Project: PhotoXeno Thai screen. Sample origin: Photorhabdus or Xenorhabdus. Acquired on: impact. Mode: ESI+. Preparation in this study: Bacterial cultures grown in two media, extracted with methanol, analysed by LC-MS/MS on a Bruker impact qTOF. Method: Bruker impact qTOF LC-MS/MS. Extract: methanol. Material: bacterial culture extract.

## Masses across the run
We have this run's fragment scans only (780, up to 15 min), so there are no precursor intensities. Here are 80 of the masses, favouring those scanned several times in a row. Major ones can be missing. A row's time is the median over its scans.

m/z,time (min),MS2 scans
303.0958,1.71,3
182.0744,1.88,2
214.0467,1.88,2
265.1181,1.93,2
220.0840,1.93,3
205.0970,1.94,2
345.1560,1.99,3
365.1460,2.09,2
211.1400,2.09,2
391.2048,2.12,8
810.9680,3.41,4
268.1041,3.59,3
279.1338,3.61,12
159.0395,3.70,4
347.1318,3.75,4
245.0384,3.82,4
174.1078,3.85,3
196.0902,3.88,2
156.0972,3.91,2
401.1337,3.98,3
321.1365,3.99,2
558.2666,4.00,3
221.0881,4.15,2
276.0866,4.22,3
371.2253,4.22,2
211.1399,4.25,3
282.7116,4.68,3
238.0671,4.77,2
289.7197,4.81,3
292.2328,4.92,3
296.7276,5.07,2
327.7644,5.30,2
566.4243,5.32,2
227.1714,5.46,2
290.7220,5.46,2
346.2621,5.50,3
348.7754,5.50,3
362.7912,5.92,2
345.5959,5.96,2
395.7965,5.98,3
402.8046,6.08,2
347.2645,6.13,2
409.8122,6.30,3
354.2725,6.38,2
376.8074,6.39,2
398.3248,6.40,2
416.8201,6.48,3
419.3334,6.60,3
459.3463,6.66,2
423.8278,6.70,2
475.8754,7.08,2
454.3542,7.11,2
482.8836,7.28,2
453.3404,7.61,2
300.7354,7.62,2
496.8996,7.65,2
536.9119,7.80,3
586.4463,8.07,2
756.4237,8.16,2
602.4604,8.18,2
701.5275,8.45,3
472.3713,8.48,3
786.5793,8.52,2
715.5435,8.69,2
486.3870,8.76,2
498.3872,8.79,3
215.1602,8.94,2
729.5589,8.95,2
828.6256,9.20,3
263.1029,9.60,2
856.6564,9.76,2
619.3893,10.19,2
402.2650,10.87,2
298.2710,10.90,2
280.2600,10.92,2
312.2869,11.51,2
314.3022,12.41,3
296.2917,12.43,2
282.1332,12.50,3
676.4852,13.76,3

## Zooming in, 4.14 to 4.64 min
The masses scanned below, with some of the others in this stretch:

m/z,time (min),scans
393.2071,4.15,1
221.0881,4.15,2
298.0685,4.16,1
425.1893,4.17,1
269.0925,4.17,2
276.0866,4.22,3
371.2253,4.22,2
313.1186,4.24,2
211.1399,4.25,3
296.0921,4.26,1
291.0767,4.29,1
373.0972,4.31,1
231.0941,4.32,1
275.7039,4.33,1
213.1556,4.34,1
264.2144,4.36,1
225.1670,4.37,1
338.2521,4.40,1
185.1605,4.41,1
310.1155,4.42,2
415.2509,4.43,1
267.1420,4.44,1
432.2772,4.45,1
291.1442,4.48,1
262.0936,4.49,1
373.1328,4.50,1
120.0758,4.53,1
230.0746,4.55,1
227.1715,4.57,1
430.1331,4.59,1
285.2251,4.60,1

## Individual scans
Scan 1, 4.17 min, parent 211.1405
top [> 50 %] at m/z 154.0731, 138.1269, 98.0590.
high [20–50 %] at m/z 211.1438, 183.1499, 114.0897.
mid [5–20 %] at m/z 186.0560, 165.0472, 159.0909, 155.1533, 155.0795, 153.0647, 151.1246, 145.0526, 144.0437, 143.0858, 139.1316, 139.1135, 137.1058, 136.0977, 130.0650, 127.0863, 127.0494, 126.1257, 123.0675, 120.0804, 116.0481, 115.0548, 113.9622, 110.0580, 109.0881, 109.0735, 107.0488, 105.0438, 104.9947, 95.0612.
[M+H]+ of C11H18N2O2; a weak lead is Cyclo(proline-leucine), CC(C)CC1NC(=O)C2CCCN2C1=O or something close to it. Estimated probability 0.61.

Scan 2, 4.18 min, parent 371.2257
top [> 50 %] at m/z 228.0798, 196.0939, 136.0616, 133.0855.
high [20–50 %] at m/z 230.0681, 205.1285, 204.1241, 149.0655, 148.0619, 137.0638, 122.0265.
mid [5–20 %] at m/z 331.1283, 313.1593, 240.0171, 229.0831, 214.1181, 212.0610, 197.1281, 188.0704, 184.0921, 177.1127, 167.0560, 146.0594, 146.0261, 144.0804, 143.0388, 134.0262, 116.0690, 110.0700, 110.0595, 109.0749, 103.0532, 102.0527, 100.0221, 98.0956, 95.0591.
Small ions: 116.0690 C5H10NO2+, 102.0527 C4H8NO2+, 98.0956 C6H12N+. No confident formula. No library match.

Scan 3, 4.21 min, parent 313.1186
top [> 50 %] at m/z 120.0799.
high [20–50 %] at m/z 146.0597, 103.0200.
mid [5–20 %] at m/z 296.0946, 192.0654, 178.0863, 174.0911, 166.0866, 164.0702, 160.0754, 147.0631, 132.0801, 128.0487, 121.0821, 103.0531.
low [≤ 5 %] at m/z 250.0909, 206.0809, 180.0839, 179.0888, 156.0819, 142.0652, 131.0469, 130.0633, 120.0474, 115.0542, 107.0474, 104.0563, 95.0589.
Fragments: 146.0597 C9H8NO+, 120.0799 C8H10N+, 103.0200 C4H7OS+. Ion C14H21N2O4S+, likely [M+H]+ of C14H20N2O4S; structure open. Estimated probability 0.78.
Ranked candidates for C14H20N2O4S [M+H]+:
CSCC(N)C(O)C(=O)NC(Cc1ccccc1)C(=O)O (in silico) 10%
other 90%

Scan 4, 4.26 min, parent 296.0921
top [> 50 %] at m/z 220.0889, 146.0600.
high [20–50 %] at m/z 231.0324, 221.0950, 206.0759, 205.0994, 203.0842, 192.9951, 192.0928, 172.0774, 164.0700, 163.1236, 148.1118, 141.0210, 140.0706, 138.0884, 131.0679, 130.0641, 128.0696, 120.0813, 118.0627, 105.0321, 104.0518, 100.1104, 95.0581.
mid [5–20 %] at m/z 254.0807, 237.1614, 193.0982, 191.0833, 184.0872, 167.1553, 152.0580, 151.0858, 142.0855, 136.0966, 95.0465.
Appears at about the same time as scan 3, and the two masses fit one molecule, C14H20N2O4S, as [M+H]+ there and [M+H-NH3]+ here. That would make the ion C14H18NO4S+.

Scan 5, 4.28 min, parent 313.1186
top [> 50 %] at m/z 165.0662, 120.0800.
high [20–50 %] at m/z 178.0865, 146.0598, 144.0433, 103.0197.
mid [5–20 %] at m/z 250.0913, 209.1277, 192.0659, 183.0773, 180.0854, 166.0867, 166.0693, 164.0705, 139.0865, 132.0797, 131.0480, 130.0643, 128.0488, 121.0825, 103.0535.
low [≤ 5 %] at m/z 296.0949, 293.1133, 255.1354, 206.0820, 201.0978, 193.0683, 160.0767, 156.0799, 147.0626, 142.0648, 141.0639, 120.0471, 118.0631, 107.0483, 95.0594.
Ion C14H21N2O4S+, likely [M+H]+ of C14H20N2O4S; structure open. A better scan would help confirm this. Estimated probability 0.72.

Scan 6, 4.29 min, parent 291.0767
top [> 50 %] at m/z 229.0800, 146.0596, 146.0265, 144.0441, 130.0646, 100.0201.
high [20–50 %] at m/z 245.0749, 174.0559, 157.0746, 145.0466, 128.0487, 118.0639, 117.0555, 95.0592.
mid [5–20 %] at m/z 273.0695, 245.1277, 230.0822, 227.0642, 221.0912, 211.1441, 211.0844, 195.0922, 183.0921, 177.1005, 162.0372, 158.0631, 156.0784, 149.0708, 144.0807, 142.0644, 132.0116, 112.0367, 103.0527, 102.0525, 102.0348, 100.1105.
Precursor loses C5H7NO3 to 162.0372. Small ions: 102.0525 C4H8NO2+, 100.1105 C6H14N+. Candidate ion formulas, none certain: C14H15N2O3S+, score 0.78. The first would be C14H14N2O3S as [M+H]+. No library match.

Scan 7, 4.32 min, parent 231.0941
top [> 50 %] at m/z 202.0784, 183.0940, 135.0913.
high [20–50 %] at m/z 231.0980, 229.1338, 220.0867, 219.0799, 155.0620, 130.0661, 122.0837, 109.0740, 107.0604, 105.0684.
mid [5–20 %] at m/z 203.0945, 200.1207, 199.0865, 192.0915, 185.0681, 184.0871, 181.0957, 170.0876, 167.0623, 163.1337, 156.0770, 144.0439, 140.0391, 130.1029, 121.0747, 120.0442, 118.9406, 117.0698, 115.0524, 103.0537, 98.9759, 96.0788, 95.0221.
Candidate ion formulas, none certain: C13H15N2S+, score 0.75. The first would be C13H14N2S as [M+H]+. Assuming C13H15N2S+: fragments: 135.0913 C8H11N2+, 109.0740 C6H9N2+, 107.0604 C6H7N2+, 105.0684 C8H9+. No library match.

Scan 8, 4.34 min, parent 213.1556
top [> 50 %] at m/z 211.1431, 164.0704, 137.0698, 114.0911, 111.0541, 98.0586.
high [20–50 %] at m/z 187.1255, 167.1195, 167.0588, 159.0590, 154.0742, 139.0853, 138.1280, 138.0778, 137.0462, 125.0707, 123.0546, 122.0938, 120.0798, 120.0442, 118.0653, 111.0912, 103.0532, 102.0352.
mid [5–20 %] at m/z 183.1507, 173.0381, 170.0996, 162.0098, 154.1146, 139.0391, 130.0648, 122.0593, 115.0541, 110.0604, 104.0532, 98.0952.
Precursor loses C3H9NO2 to 122.0938. Ion formula C11H21N2O2+; adduct and structure open. A better scan would help confirm this.

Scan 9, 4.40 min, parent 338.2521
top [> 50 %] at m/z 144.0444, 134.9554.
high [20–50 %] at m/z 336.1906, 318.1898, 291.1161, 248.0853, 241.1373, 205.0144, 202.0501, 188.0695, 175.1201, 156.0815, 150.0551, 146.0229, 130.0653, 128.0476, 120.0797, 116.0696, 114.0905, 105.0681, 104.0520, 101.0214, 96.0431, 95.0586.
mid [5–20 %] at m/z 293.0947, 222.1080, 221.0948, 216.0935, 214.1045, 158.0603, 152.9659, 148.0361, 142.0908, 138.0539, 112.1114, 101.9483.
Small ions: 116.0696 C5H10NO2+, 112.1114 C7H14N+. No confident formula. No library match.

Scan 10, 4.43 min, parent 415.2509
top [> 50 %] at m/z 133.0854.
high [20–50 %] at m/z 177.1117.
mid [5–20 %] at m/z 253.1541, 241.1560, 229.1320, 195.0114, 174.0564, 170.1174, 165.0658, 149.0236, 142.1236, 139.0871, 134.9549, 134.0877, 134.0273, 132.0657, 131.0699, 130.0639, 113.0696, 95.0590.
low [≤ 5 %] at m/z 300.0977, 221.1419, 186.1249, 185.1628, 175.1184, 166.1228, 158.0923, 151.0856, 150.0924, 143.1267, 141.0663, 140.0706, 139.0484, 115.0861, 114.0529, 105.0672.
[M+H]+ of C18H38O10; a weak lead is Nonaethylene glycol, OCCOCCOCCOCCOCCOCCOCCOCCOCCO or something close to it. This ion alone may not settle the call. Estimated probability 0.51.

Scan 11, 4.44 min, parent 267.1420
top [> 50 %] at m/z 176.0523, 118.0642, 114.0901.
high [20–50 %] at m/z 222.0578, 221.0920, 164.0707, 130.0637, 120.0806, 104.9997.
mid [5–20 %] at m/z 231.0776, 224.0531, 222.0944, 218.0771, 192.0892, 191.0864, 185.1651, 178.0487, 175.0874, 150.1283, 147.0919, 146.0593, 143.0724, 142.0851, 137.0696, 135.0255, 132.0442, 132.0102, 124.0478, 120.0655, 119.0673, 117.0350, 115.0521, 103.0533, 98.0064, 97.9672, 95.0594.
No confident formula. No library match.

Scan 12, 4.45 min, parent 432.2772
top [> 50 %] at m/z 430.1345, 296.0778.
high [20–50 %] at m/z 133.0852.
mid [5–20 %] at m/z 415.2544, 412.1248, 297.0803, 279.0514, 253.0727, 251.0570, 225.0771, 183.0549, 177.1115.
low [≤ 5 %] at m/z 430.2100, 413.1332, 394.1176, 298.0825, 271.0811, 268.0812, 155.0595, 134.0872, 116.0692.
Comes out with scan 10, and the two masses fit one molecule, C18H38O10, as [M+H]+ there and [M+NH4]+ here. That would make the ion C18H42NO10+.

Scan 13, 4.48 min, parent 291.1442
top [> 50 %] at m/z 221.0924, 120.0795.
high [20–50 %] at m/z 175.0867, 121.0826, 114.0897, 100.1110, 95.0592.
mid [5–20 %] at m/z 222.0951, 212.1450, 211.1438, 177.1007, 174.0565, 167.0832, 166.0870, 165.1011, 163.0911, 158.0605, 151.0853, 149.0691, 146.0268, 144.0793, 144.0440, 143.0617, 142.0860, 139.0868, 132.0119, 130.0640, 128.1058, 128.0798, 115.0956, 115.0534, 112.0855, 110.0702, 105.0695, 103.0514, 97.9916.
Small ions: 100.1110 C6H14N+. Candidate ion formulas, none certain: C14H19N4O3+, score 0.18. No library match.

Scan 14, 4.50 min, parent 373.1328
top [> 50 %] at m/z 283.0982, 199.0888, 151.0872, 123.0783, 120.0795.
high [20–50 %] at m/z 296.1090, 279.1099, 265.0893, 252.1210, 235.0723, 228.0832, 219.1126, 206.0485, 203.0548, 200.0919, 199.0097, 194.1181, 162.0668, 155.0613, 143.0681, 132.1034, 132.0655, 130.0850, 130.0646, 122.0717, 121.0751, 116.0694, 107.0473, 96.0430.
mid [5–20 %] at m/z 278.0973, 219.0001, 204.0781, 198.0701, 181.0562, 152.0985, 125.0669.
Small ions: 116.0694 C5H10NO2+. Candidate ion formulas, none certain: C20H19F2N2O3+, score 0.09. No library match.

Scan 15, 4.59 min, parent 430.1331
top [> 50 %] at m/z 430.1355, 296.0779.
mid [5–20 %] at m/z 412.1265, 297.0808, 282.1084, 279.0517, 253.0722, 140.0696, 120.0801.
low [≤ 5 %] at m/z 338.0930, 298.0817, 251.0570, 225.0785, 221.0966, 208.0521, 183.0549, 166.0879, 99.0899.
[M+H]+ of C19H19N5O7, probably O=c1[nH]c(=O)c2nc(-c3c[nH]c4ccccc34)c(=O)n(CC(O)C(O)C(O)CO)c2[nH]1. Estimated probability 0.73. Class: Pteridines and derivatives.
Ranked candidates for C19H19N5O7 [M+H]+:
O=c1[nH]c(=O)c2nc(-c3c[nH]c4ccccc34)c(=O)n(CC(O)C(O)C(O)CO)c2[nH]1 73%
other 27%

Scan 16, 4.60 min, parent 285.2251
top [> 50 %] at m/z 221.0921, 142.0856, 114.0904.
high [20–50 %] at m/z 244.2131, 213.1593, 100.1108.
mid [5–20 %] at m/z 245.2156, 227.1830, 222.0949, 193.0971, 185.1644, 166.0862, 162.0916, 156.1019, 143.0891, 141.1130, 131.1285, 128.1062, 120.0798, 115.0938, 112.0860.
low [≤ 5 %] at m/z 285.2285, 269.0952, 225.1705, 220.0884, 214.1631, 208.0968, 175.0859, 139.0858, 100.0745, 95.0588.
Small ions: 131.1285 C5H15N4+, 100.1108 C6H14N+. No confident formula. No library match.

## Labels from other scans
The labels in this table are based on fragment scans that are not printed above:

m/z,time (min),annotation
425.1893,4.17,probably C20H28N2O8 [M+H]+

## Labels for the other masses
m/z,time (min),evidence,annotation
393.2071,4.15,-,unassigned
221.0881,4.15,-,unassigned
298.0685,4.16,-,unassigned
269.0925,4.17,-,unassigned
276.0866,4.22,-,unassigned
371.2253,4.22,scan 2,unassigned
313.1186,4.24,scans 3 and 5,probably C14H20N2O4S [M+H]+
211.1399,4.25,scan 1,"tentatively Cyclo(proline-leucine) or an isomer, C11H18N2O2 [M+H]+"
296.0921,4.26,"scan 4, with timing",probably [M+H-NH3]+ of the molecule that gives 313.1186 (C14H20N2O4S)
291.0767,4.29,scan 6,unassigned
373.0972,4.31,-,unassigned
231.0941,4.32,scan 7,unassigned
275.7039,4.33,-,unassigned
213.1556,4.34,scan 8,probably C11H21N2O2+
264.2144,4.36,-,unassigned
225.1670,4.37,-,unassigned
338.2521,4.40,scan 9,unassigned
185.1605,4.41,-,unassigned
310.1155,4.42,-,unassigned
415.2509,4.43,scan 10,"tentatively Nonaethylene glycol or an isomer, C18H38O10 [M+H]+, usually a lab contaminant"
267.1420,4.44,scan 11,unassigned
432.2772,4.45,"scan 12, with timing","probably [M+NH4]+ of the molecule that gives 415.2509 (tentatively Nonaethylene glycol or an isomer), usually a lab contaminant"
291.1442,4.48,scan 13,unassigned
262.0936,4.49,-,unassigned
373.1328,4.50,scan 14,unassigned
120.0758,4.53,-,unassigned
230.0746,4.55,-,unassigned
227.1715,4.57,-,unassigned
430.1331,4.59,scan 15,"likely O=c1[nH]c(=O)c2nc(-c3c[nH]c4ccccc34)c(=O)n(CC(O)C(O)C(O)CO)c2[nH]1, C19H19N5O7 [M+H]+"
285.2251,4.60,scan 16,unassigned

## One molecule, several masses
- At 4.24 min, 2 masses probably come from one molecule, C14H20N2O4S: 313.1186 [M+H]+ and 296.0921 [M+H-NH3]+.
- At 4.43 min, 2 masses probably come from one molecule, tentatively Nonaethylene glycol or an isomer (C18H38O10), usually a lab contaminant: 415.2509 [M+H]+ and 432.2772 [M+NH4]+.